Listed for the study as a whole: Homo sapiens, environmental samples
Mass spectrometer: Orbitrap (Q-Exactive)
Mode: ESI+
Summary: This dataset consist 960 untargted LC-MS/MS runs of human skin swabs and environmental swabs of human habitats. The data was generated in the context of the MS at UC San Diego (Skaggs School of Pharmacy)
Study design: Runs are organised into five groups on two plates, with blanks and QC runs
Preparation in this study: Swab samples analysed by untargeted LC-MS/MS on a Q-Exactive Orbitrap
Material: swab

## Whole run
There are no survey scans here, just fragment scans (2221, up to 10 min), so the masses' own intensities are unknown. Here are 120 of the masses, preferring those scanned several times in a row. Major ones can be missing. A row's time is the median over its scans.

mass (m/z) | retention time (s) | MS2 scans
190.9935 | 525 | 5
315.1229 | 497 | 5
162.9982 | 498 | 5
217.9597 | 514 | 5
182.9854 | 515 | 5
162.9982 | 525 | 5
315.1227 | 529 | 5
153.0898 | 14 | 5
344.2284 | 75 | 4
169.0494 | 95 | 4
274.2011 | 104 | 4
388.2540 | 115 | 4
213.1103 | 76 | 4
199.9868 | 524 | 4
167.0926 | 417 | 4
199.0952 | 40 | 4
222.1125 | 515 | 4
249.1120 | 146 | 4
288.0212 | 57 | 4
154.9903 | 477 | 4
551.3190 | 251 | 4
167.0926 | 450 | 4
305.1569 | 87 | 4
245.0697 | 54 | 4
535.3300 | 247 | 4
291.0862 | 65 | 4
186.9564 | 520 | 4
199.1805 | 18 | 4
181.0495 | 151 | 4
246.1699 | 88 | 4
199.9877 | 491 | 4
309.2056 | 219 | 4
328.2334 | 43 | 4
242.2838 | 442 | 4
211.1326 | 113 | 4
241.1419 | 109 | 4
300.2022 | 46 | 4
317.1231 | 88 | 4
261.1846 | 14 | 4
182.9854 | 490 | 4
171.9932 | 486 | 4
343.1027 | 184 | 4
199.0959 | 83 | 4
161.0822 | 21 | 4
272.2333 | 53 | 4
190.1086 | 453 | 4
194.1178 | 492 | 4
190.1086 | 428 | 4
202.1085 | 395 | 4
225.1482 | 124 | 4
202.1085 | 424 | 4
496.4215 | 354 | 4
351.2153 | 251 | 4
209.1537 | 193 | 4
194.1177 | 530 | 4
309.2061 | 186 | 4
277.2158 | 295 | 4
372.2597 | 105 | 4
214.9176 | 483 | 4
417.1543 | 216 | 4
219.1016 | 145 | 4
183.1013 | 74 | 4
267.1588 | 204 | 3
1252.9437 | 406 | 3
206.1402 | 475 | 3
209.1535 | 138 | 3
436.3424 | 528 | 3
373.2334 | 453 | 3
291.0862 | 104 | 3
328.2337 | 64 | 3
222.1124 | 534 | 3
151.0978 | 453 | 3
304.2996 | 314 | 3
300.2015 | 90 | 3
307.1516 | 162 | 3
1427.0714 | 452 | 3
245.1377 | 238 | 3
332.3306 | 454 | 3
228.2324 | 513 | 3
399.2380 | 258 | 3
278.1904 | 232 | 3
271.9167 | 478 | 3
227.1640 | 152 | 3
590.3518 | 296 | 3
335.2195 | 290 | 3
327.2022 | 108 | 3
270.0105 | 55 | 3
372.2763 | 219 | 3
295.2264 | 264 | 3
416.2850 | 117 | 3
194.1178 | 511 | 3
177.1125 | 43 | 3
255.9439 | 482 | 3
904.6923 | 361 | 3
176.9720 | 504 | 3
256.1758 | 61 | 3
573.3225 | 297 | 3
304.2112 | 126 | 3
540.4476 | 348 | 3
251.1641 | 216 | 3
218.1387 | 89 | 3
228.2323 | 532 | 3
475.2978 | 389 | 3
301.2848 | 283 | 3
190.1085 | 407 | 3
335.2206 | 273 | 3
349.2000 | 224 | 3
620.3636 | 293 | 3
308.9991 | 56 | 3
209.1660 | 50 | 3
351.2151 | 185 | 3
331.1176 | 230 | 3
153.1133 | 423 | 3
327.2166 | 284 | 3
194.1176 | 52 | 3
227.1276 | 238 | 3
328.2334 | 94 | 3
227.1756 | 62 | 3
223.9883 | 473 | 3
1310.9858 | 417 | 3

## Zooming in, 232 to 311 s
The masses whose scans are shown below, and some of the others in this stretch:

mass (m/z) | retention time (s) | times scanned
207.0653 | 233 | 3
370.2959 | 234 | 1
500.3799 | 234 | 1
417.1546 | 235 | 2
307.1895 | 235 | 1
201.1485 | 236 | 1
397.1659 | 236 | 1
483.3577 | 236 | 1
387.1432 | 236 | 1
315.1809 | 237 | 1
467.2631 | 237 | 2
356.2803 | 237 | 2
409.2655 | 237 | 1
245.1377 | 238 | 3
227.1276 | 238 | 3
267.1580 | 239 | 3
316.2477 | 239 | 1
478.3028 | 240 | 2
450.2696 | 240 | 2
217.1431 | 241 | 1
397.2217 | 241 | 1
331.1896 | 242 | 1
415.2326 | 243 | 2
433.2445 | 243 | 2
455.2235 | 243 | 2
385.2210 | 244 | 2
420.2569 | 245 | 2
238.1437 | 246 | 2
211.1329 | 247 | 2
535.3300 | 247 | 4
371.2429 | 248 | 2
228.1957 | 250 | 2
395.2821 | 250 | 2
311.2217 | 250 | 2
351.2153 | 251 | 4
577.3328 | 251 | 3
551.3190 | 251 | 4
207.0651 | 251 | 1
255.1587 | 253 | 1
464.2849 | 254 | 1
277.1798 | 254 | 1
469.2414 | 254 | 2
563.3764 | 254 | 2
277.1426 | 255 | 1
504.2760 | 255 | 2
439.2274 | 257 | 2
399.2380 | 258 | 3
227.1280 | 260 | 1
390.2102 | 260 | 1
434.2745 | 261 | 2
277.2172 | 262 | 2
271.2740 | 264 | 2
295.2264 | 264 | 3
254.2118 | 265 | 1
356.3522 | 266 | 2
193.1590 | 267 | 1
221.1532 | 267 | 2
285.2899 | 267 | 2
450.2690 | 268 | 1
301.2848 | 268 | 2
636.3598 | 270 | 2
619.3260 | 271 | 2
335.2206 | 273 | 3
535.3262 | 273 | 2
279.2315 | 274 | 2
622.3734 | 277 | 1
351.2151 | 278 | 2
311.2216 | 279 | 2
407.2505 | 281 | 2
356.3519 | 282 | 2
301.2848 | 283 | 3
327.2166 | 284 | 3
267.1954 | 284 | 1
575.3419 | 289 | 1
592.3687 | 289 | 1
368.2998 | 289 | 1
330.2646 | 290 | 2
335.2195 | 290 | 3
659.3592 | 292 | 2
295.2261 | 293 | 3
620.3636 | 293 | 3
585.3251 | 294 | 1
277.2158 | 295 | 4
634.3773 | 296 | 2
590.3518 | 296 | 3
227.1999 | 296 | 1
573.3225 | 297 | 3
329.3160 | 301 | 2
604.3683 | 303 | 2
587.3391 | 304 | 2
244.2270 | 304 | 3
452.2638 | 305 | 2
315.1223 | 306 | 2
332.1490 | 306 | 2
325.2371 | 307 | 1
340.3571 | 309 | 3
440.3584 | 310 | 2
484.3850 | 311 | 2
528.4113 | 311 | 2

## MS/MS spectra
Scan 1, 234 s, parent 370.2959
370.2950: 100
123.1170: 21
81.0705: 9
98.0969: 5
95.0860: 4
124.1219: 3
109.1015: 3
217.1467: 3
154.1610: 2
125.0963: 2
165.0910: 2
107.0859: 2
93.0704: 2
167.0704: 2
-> Best ion formula, uncertain: C21H40NO4+.
Fragment ions: 370.2950 C21H40NO4+ precursor; 167.0704 C9H11O3+; 165.0910 C10H13O2+; 123.1170 C9H15+; 109.1015 C8H13+; 107.0859 C8H11+; 98.0969 C6H12N+; 95.0860 C7H11+; 93.0704 C7H9+; 81.0705 C6H9+

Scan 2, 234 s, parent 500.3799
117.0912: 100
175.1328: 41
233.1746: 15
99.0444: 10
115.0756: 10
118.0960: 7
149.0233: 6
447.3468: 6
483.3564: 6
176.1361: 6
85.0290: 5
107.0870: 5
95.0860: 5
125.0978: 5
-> Likely PPG (8), CC(O)COC(C)COC(C)COC(C)COC(C)COC(C)COC(C)COC(C)CO (C24H50O9, [M+NH4]+). Likely class: Organooxygen compounds.
Fragment ions: 233.1746 C12H25O4+; 175.1328 C9H19O3+; 149.0233 C8H5O3+; 117.0912 C6H13O2+; 115.0756 C6H11O2+; 99.0444 C5H7O2+; 95.0860 C7H11+; 85.0290 C4H5O2+
Ranked candidates for C24H50O9 [M+NH4]+: PPG (8), CC(O)COC(C)COC(C)COC(C)COC(C)COC(C)COC(C)COC(C)CO, p=73%; OCCCOCCCOCCCOCCCOCCCOCCCOCCCOCCCO, p=5%; CC(O)COC(C)COC(C)COC(C)COCC(C)OCC(C)OCC(C)OCC(C)O, p=4%; not listed, p=18%

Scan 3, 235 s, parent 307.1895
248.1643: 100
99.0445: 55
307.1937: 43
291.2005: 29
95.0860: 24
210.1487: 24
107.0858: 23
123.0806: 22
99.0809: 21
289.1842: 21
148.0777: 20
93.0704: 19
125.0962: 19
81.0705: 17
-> Best ion formula, uncertain: C18H27O4+.
Fragment ions: 307.1937 C18H27O4+ precursor; 107.0858 C8H11+; 99.0809 C6H11O+; 99.0445 C5H7O2+; 95.0860 C7H11+; 93.0704 C7H9+; 81.0705 C6H9+

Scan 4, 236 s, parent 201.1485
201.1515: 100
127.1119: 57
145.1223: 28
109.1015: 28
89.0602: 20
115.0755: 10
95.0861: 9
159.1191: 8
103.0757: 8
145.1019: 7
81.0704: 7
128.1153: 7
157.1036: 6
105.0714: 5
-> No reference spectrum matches. Candidate ion formulas, none certain: C11H21O3+ 0.67. If right, neutral C11H20O3, [M+H]+. Under C11H21O3+: assigned product ions: 145.1223 C8H17O2+, 127.1119 C8H15O+, 115.0755 C6H11O2+, 109.1015 C8H13+, 103.0757 C5H11O2+, 95.0861 C7H11+, 81.0704 C6H9+.

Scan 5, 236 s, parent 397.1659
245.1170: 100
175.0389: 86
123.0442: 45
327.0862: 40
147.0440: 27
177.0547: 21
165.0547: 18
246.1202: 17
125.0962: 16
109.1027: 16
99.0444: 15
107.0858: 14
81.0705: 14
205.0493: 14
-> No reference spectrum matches. Candidate ion formulas, none certain: C23H25O6+ 0.27. Small ions: 123.0442 C7H7O2+, 107.0858 C8H11+, 99.0444 C5H7O2+, 81.0705 C6H9+.

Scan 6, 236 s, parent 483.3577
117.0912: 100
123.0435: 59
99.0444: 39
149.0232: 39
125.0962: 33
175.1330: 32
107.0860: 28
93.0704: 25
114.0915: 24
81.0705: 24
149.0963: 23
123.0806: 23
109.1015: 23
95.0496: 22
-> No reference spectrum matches. No confident formula. Small ions: 149.0963 C10H13O+, 117.0912 C6H13O2+, 114.0915 C6H12NO+, 109.1015 C8H13+, 107.0860 C8H11+, 99.0444 C5H7O2+, 95.0496 C6H7O+, 93.0704 C7H9+, 81.0705 C6H9+.

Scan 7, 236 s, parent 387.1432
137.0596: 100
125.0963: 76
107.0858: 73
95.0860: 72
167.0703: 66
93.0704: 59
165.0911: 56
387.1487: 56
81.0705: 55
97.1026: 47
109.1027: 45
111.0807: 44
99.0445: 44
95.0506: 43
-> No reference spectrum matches. No confident formula. Small ions: 111.0807 C7H11O+, 107.0858 C8H11+, 99.0445 C5H7O2+, 95.0860 C7H11+, 93.0704 C7H9+, 81.0705 C6H9+.

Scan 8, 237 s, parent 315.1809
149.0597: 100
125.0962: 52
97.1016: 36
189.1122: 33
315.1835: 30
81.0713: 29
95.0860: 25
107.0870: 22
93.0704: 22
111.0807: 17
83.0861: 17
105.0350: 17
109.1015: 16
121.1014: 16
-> Best ion formula, uncertain: C16H27O6+. A better scan would help confirm this.
Fragment ions: 315.1835 C16H27O6+ precursor; 189.1122 C9H17O4+; 149.0597 C9H9O2+; 121.1014 C9H13+; 111.0807 C7H11O+; 109.1015 C8H13+; 97.1016 C7H13+; 95.0860 C7H11+; 93.0704 C7H9+; 83.0861 C6H11+

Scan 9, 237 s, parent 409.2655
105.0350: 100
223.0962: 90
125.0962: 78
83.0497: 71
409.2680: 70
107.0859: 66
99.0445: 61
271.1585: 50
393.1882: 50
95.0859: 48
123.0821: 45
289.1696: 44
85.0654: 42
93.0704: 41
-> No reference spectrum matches. No confident formula. Small ions: 107.0859 C8H11+, 99.0445 C5H7O2+, 95.0859 C7H11+, 93.0704 C7H9+, 85.0654 C5H9O+, 83.0497 C5H7O+.

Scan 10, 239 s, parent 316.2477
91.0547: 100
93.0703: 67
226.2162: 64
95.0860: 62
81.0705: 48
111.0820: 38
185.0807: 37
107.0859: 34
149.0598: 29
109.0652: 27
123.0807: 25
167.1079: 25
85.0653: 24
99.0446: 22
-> Best ion formula, uncertain: C17H34NO4+.
Fragment ions: 226.2162 C14H28NO+ (C3H6O3 lost); 167.1079 C10H15O2+; 149.0598 C9H9O2+; 109.0652 C7H9O+; 107.0859 C8H11+; 99.0446 C5H7O2+; 95.0860 C7H11+; 93.0703 C7H9+; 91.0547 C7H7+; 85.0653 C5H9O+; 81.0705 C6H9+

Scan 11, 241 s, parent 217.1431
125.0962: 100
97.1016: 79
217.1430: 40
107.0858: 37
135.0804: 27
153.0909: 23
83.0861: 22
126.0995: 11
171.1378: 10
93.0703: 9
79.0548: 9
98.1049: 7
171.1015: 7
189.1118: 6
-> [M+H]+ of C11H20O4; best candidate, uncertain: azelaic acid monoethyl ester, CCOC(=O)CCCCCCCC(=O)O.
Fragment ions: 217.1430 C11H21O4+ precursor; 189.1118 C9H17O4+ (C2H4 lost); 171.1378 C10H19O2+ (CH2O2 lost); 171.1015 C9H15O3+ (C2H6O lost); 153.0909 C9H13O2+; 107.0858 C8H11+; 97.1016 C7H13+; 93.0703 C7H9+; 83.0861 C6H11+; 79.0548 C6H7+
Ranked candidates for C11H20O4 [M+H]+: azelaic acid monoethyl ester, CCOC(=O)CCCCCCCC(=O)O, p=55%; Undecanedioic acid, O=C(O)CCCCCCCCCC(=O)O, p=3%; not listed, p=42%

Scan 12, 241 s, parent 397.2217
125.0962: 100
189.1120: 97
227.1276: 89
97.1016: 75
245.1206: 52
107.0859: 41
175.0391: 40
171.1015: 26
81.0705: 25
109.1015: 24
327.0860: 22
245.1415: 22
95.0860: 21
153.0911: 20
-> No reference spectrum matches. Candidate ion formulas, none certain: C21H33O7+ 0.70. If right, neutral C21H32O7, [M+H]+. Under C21H33O7+: assigned product ions: 227.1276 C12H19O4+, 189.1120 C9H17O4+, 175.0391 C10H7O3+, 171.1015 C9H15O3+, 153.0911 C9H13O2+, 109.1015 C8H13+, 107.0859 C8H11+, 97.1016 C7H13+, 95.0860 C7H11+, 81.0705 C6H9+.

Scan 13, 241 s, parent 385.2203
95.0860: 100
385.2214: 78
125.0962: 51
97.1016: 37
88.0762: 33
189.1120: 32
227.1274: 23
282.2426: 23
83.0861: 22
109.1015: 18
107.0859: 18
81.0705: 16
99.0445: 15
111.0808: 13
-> Best ion formula, uncertain: C20H33O7+. This ion alone may not settle the call.
Fragment ions: 385.2214 C20H33O7+ precursor; 227.1274 C12H19O4+; 189.1120 C9H17O4+; 111.0808 C7H11O+; 109.1015 C8H13+; 107.0859 C8H11+; 99.0445 C5H7O2+; 97.1016 C7H13+; 95.0860 C7H11+; 83.0861 C6H11+; 81.0705 C6H9+

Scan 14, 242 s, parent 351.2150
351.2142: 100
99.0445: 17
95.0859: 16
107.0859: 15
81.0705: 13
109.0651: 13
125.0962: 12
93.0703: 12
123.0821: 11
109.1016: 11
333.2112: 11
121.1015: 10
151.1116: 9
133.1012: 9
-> The ion is C18H32NaO5+. This ion alone may not settle the call.
Fragment ions: 351.2142 C18H32NaO5+ precursor; 151.1116 C10H15O+; 133.1012 C10H13+; 121.1015 C9H13+; 109.1016 C8H13+; 109.0651 C7H9O+; 107.0859 C8H11+; 99.0445 C5H7O2+; 95.0859 C7H11+; 93.0703 C7H9+; 81.0705 C6H9+

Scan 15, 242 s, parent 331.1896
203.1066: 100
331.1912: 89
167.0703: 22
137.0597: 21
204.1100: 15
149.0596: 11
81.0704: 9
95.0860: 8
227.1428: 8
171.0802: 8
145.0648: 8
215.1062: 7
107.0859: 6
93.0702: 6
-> The ion is C20H27O4+.
Fragment ions: 331.1912 C20H27O4+ precursor; 227.1428 C16H19O+; 215.1062 C14H15O2+; 203.1066 C13H15O2+; 171.0802 C12H11O+; 167.0703 C9H11O3+; 149.0596 C9H9O2+; 145.0648 C10H9O+; 137.0597 C8H9O2+; 107.0859 C8H11+; 95.0860 C7H11+; 93.0702 C7H9+; 81.0704 C6H9+

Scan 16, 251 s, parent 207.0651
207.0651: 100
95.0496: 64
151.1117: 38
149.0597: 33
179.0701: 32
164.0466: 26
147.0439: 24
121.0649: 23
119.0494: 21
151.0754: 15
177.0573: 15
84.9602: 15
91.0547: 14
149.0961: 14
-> The ion is C11H11O4+.
Fragment ions: 207.0651 C11H11O4+ precursor; 179.0701 C10H11O3+ (CO lost); 164.0466 C9H8O3+•; 151.0754 C9H11O2+ (C2O2 lost); 149.0597 C9H9O2+ (C2H2O2 lost); 147.0439 C9H7O2+ (C2H4O2 lost); 121.0649 C8H9O+ (C3H2O3 lost); 119.0494 C8H7O+ (C3H4O3 lost); 95.0496 C6H7O+; 91.0547 C7H7+
Ranked candidates: 4-(hydroxymethyl)-5,7-dimethoxy-3H-2-benzofuran-1-one, COc1cc(OC)c2c(c1CO)COC2=O as [M+H-H2O]+, p=7%; 5,7-dimethoxy-1-benzofuran-2-carbaldehyde, COc1cc(OC)c2oc(C=O)cc2c1 as [M+H]+, p=4%; not listed, p=89%

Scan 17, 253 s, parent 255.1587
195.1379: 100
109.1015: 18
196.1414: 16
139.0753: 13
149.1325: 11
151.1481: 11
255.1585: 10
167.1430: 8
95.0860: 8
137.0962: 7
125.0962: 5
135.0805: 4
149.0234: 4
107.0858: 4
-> The ion is C14H23O4+.
Fragment ions: 255.1585 C14H23O4+ precursor; 195.1379 C12H19O2+ (C2H4O2 lost); 167.1430 C11H19O+ (C3H4O3 lost); 151.1481 C11H19+; 149.1325 C11H17+; 139.0753 C8H11O2+; 137.0962 C9H13O+; 109.1015 C8H13+; 107.0858 C8H11+; 95.0860 C7H11+

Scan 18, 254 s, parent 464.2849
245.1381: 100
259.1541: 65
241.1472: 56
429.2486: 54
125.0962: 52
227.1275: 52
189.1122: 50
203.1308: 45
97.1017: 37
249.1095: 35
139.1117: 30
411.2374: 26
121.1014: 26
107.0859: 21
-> The ion is C22H42NO9+. Likely class: Glycerolipids.
Fragment ions: 429.2486 C22H37O8+ (H2O + NH3 lost); 411.2374 C22H35O7+ (2 H2O + NH3 lost); 259.1541 C13H23O5+; 245.1381 C12H21O5+; 241.1472 C16H19NO+•; 227.1275 C12H19O4+; 203.1308 C13H17NO+•; 189.1122 C9H17O4+; 139.1117 C9H15O+; 121.1014 C9H13+; 107.0859 C8H11+; 97.1017 C7H13+

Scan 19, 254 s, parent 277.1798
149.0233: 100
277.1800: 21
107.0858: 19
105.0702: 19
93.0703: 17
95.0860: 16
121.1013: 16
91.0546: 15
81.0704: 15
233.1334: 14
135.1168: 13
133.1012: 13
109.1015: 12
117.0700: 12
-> The ion is C17H25O3+.
Fragment ions: 277.1800 C17H25O3+ precursor; 149.0233 C8H5O3+; 135.1168 C10H15+; 133.1012 C10H13+; 121.1013 C9H13+; 117.0700 C9H9+; 109.1015 C8H13+; 107.0858 C8H11+; 105.0702 C8H9+; 95.0860 C7H11+; 93.0703 C7H9+; 91.0546 C7H7+; 81.0704 C6H9+

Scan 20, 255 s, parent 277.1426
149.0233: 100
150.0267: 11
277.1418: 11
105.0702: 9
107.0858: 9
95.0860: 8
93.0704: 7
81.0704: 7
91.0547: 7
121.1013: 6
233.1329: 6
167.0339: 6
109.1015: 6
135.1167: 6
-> Level 4: C16H20O4 | [M+H]+.
Fragment ions: 277.1418 C16H21O4+ precursor; 167.0339 C8H7O4+; 149.0233 C8H5O3+; 135.1167 C10H15+; 121.1013 C9H13+; 109.1015 C8H13+; 107.0858 C8H11+; 105.0702 C8H9+; 95.0860 C7H11+; 93.0704 C7H9+; 91.0547 C7H7+; 81.0704 C6H9+

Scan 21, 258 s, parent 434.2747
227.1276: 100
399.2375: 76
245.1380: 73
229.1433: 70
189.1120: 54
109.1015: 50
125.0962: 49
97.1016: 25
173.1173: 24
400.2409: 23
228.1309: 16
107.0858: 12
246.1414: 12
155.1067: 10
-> C21H40NO8+; most likely C21H36O8 as [M+NH4]+. No structure assigned.
Fragment ions: 399.2375 C21H35O7+ (H2O + NH3 lost); 245.1380 C12H21O5+; 229.1433 C12H21O4+; 227.1276 C12H19O4+; 189.1120 C9H17O4+; 173.1173 C9H17O3+; 155.1067 C9H15O2+; 109.1015 C8H13+; 107.0858 C8H11+; 97.1016 C7H13+

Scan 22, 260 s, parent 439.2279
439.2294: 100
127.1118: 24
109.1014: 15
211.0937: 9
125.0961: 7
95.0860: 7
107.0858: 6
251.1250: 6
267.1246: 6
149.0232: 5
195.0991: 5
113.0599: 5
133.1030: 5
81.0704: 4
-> Best ion formula, uncertain: C21H36NaO8+. A better scan would help confirm this.
Fragment ions: 439.2294 C21H36NaO8+ precursor; 251.1250 C12H20NaO4+; 211.0937 C9H16NaO4+; 195.0991 C9H16NaO3+; 149.0232 C8H5O3+; 127.1118 C8H15O+; 113.0599 C6H9O2+; 109.1014 C8H13+; 107.0858 C8H11+; 95.0860 C7H11+; 81.0704 C6H9+

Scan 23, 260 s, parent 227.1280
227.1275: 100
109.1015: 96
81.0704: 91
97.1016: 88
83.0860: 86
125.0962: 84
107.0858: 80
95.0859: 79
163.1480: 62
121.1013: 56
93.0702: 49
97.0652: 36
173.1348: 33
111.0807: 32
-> C12H19O4+; most likely C12H18O4 as [M+H]+. No structure assigned.
Fragment ions: 227.1275 C12H19O4+ precursor; 121.1013 C9H13+; 111.0807 C7H11O+; 109.1015 C8H13+; 107.0858 C8H11+; 97.1016 C7H13+; 97.0652 C6H9O+; 95.0859 C7H11+; 93.0702 C7H9+; 83.0860 C6H11+; 81.0704 C6H9+
Ranked candidates for C12H18O4 [M+H]+: C#CCOC(=O)CCCCCCCC(=O)O (in silico), p=9%; bis(prop-2-enyl) hexanedioate, C=CCOC(=O)CCCCC(=O)OCC=C, p=7%; not listed, p=84%

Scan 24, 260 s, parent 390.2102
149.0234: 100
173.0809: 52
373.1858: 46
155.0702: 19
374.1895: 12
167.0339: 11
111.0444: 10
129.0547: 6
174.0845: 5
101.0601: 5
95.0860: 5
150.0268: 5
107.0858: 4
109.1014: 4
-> C18H32NO8+; most likely C18H28O8 as [M+NH4]+. No structure assigned.
Fragment ions: 373.1858 C18H29O8+ (NH3 lost); 173.0809 C8H13O4+; 167.0339 C8H7O4+; 155.0702 C8H11O3+; 149.0234 C8H5O3+; 129.0547 C6H9O3+; 111.0444 C6H7O2+; 107.0858 C8H11+; 101.0601 C5H9O2+; 95.0860 C7H11+

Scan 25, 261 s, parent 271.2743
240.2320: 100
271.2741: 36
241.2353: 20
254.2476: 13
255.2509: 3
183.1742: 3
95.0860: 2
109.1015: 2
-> [M+H]+ of C16H34N2O; a weak lead is N-[3-(methylamino)propyl]dodecanamide, CCCCCCCCCCCC(=O)NCCCNC or something close to it.
Fragment ions: 271.2741 C16H35N2O+ precursor; 254.2476 C16H32NO+ (NH3 lost); 240.2320 C15H30NO+ (CH5N lost)

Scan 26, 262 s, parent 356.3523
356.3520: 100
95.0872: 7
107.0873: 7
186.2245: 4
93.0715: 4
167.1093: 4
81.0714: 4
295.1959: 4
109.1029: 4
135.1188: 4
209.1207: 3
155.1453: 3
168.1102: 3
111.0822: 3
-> The ion is C22H46NO2+. A better scan would help confirm this.

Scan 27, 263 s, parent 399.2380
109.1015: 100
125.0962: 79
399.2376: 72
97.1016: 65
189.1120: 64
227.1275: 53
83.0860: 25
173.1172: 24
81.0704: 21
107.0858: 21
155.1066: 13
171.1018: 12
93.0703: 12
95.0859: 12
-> Appears at about the same time as scan 21, and together they fit one molecule, C21H36O8, as [M+NH4]+ there and [M+H-H2O]+ here. So this ion is probably C21H35O7+.
Fragment ions: 399.2376 C21H35O7+ precursor; 227.1275 C12H19O4+; 189.1120 C9H17O4+; 173.1172 C9H17O3+; 171.1018 C9H15O3+; 155.1066 C9H15O2+; 109.1015 C8H13+; 107.0858 C8H11+; 97.1016 C7H13+; 95.0859 C7H11+; 93.0703 C7H9+; 83.0860 C6H11+; 81.0704 C6H9+

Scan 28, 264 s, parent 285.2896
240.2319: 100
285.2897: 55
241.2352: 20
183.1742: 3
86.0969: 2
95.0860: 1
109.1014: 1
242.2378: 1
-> [M+H]+ of C17H36N2O; probably N-[3-(Dimethylamino)propyl]dodecanamide, CCCCCCCCCCCC(=O)NCCCN(C)C or a near isomer.
Fragment ions: 285.2897 C17H37N2O+ precursor; 240.2319 C15H30NO+ (C2H7N lost)

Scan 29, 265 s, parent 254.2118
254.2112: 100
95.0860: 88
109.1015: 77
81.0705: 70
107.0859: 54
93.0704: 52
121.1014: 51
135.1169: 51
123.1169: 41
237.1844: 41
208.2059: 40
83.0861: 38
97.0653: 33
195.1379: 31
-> The ion is C15H28NO2+.
Fragment ions: 254.2112 C15H28NO2+ precursor; 237.1844 C15H25O2+ (NH3 lost); 208.2059 C14H26N+ (CH2O2 lost); 195.1379 C12H19O2+ (C3H9N lost); 135.1169 C10H15+; 123.1169 C9H15+; 121.1014 C9H13+; 109.1015 C8H13+; 107.0859 C8H11+; 97.0653 C6H9O+; 95.0860 C7H11+; 93.0704 C7H9+; 83.0861 C6H11+; 81.0705 C6H9+

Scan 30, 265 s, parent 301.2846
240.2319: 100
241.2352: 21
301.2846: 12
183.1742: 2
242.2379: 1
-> [M+H]+ of C17H36N2O2; probably lauramidopropyl dimethylamine oxide, CCCCCCCCCCCC(=O)NCCC[N+](C)(C)[O-] or a near isomer.
Fragment ions: 301.2846 C17H37N2O2+ precursor; 240.2319 C15H30NO+ (C2H7NO lost)

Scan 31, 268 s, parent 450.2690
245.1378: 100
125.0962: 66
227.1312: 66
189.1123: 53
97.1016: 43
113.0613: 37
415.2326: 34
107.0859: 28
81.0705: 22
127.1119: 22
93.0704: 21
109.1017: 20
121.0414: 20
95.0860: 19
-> The ion is C21H40NO9+.
Fragment ions: 415.2326 C21H35O8+ (H2O + NH3 lost); 245.1378 C12H21O5+; 227.1312 C15H17NO+•; 189.1123 C9H17O4+; 127.1119 C8H15O+; 109.1017 C8H13+; 107.0859 C8H11+; 97.1016 C7H13+; 95.0860 C7H11+; 93.0704 C7H9+; 81.0705 C6H9+

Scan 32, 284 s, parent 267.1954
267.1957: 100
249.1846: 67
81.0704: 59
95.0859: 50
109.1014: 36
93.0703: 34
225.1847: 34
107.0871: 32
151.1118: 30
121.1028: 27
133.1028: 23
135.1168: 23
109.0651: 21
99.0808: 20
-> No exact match. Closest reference: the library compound, CC1=C(CCC(C)CC(=O)O)C2(C)CCCC(C)(C)C2C(=O)C1 ([M+H]+ 321.2424), shifted by -54.0470 (-C4H6). Likely C16H26O3, observed as [M+H]+. The scaffold is a hypothesis.
Fragment ions: 267.1957 C16H27O3+ precursor; 249.1846 C16H25O2+ (H2O lost); 151.1118 C10H15O+; 135.1168 C10H15+; 109.1014 C8H13+; 109.0651 C7H9O+; 95.0859 C7H11+; 93.0703 C7H9+; 81.0704 C6H9+

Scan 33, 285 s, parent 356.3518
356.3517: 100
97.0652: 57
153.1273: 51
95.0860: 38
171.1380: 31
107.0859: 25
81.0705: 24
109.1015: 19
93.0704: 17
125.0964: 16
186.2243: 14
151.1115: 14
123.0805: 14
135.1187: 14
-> The ion is C22H46NO2+.
Fragment ions: 356.3517 C22H46NO2+ precursor; 171.1380 C10H19O2+; 153.1273 C10H17O+; 151.1115 C10H15O+; 109.1015 C8H13+; 107.0859 C8H11+; 97.0652 C6H9O+; 95.0860 C7H11+; 93.0704 C7H9+; 81.0705 C6H9+

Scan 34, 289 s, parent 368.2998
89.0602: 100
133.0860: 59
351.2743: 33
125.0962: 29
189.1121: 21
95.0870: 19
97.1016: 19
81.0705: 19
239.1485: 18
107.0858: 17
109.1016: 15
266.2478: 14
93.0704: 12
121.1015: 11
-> C18H42NO6+; most likely C18H38O6 as [M+NH4]+. No structure assigned.
Fragment ions: 351.2743 C18H39O6+ (NH3 lost); 266.2478 C17H32NO+; 239.1485 C10H23O6+; 189.1121 C9H17O4+; 133.0860 C6H13O3+; 121.1015 C9H13+; 109.1016 C8H13+; 107.0858 C8H11+; 97.1016 C7H13+; 93.0704 C7H9+; 89.0602 C4H9O2+; 81.0705 C6H9+
Ranked candidates for C18H38O6 [M+NH4]+: 3,6,9,12,15-Pentaoxatricosan-1-ol, CCCCCCCCOCCOCCOCCOCCOCCO, p=36%; not listed, p=64%

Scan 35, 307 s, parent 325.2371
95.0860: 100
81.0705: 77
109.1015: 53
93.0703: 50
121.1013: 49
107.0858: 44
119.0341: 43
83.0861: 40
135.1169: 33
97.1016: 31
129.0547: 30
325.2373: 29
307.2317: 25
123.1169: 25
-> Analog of FA 18:2;O; mass difference +27.9949, +CO. Formula C19H32O4, [M+H]+. The formula is firmer than the structure.
Fragment ions: 325.2373 C19H33O4+ precursor; 135.1169 C10H15+; 123.1169 C9H15+; 121.1013 C9H13+; 109.1015 C8H13+; 107.0858 C8H11+; 97.1016 C7H13+; 95.0860 C7H11+; 93.0703 C7H9+; 83.0861 C6H11+; 81.0705 C6H9+

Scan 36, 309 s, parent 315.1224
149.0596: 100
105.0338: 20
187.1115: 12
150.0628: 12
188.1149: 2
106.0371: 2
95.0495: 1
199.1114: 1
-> The ion is C18H19O5+.
Fragment ions: 187.1115 C13H15O+; 149.0596 C9H9O2+; 105.0338 C7H5O+

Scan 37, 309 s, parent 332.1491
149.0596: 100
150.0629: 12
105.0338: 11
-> Diethylene glycol dibenzoate, O=C(OCCOCCOC(=O)c1ccccc1)c1ccccc1; C18H18O5, [M+NH4]+. No standard was run.
Fragment ions: 149.0596 C9H9O2+ (piece *CCOC(=O)c1ccccc1); 105.0338 C7H5O+ benzoyl
Ranked candidates for C18H18O5 [M+NH4]+: Diethylene glycol dibenzoate, O=C(OCCOCCOC(=O)c1ccccc1)c1ccccc1, p=97%; not listed, p=3%

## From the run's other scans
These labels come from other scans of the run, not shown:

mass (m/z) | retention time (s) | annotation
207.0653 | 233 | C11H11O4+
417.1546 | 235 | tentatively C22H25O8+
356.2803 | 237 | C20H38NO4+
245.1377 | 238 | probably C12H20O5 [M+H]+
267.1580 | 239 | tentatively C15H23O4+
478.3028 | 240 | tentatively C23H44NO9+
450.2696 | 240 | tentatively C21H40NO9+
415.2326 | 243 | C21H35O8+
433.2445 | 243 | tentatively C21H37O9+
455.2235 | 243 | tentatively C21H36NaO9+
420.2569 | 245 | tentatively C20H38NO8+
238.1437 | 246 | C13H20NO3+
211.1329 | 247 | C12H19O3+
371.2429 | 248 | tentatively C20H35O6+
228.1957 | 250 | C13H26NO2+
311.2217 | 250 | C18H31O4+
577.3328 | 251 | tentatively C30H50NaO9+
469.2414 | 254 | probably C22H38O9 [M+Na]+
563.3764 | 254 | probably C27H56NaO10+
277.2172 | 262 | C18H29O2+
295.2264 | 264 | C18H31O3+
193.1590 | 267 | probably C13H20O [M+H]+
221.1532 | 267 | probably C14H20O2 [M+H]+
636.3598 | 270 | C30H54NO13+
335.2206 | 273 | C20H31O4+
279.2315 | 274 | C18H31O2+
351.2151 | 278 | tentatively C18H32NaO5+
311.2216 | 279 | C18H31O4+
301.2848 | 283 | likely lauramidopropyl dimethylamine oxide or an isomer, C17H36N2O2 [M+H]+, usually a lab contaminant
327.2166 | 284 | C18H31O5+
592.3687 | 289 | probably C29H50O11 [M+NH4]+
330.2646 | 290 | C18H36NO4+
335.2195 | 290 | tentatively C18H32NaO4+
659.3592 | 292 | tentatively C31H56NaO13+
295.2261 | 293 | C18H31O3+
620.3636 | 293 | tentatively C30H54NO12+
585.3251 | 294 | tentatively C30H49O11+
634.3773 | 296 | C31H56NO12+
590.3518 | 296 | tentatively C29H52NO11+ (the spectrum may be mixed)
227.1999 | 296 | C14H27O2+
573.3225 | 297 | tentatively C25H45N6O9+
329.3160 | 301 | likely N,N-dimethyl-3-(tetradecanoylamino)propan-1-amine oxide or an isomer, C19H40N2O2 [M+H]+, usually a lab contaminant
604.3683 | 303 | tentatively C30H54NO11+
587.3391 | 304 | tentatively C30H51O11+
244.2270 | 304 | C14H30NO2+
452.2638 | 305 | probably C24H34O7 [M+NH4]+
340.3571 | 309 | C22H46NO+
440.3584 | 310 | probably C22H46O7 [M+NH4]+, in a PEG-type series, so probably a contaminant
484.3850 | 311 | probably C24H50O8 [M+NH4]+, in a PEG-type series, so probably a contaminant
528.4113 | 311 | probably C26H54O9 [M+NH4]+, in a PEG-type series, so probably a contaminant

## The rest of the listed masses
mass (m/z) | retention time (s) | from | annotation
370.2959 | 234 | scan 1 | tentatively C21H40NO4+
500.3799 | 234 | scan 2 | likely PPG (8), C24H50O9 [M+NH4]+, usually a lab contaminant
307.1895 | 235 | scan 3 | tentatively C18H27O4+
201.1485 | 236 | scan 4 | unassigned
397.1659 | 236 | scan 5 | unassigned
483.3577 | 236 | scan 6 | unassigned
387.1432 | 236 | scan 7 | unassigned
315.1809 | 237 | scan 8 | tentatively C16H27O6+
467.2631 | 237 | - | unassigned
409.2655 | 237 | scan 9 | unassigned
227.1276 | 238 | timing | probably [M+H-H2O]+ of the molecule that gives 245.1377 (C12H20O5)
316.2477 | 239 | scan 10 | tentatively C17H34NO4+
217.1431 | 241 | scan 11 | tentatively azelaic acid monoethyl ester, C11H20O4 [M+H]+
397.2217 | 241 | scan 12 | unassigned
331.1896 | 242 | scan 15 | C20H27O4+
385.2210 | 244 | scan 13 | tentatively C20H33O7+
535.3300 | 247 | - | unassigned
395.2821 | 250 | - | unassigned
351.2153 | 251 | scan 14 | probably C18H32NaO5+
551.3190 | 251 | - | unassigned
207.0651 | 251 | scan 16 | C11H11O4+
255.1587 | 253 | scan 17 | C14H23O4+
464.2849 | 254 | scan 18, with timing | probably [M+NH4]+ of the molecule that gives 469.2414 (C22H38O9)
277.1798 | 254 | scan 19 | C17H25O3+
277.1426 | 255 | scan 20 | probably C16H20O4 [M+H]+
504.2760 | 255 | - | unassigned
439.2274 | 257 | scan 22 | tentatively C21H36NaO8+
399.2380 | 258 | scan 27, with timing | probably [M+H-H2O]+ of the molecule that gives 434.2745 (C21H36O8)
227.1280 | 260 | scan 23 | probably C12H18O4 [M+H]+
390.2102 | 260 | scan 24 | probably C18H28O8 [M+NH4]+
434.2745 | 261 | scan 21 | probably C21H36O8 [M+NH4]+
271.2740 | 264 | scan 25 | tentatively N-[3-(methylamino)propyl]dodecanamide or an isomer, C16H34N2O [M+H]+, usually a lab contaminant
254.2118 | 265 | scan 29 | C15H28NO2+
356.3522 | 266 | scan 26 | probably C22H46NO2+
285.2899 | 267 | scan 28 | likely N-[3-(Dimethylamino)propyl]dodecanamide or an isomer, C17H36N2O [M+H]+, usually a lab contaminant
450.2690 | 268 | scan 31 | C21H40NO9+
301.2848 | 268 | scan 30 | likely lauramidopropyl dimethylamine oxide or an isomer, C17H36N2O2 [M+H]+, usually a lab contaminant
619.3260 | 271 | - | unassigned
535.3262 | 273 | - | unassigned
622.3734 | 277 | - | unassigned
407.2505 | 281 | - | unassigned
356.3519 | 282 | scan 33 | C22H46NO2+
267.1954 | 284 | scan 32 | probably C16H26O3 [M+H]+
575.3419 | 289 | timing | probably [M+H]+ of the molecule that gives 592.3687 (C29H50O11)
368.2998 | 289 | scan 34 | probably C18H38O6 [M+NH4]+
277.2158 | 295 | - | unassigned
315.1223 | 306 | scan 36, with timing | probably [M+H]+ of the molecule that gives 332.1490 (Diethylene glycol dibenzoate), usually a lab contaminant
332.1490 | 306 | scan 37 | Diethylene glycol dibenzoate, C18H18O5 [M+NH4]+, usually a lab contaminant
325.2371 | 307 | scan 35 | probably C19H32O4 [M+H]+

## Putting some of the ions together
- At 238 s, 2 masses probably come from one molecule, C12H20O5: 245.1377 [M+H]+ and 227.1276 [M+H-H2O]+.
- At 254 s, 2 masses probably come from one molecule, C22H38O9: 469.2414 [M+Na]+ and 464.2849 [M+NH4]+.
- At 261 s, 2 masses probably come from one molecule, C21H36O8: 434.2745 [M+NH4]+ and 399.2380 [M+H-H2O]+.
- At 289 s, 2 masses probably come from one molecule, C29H50O11: 592.3687 [M+NH4]+ and 575.3419 [M+H]+.
- At 306 s, 2 masses probably come from one molecule, Diethylene glycol dibenzoate (C18H18O5), usually a lab contaminant: 332.1490 [M+NH4]+ and 315.1223 [M+H]+.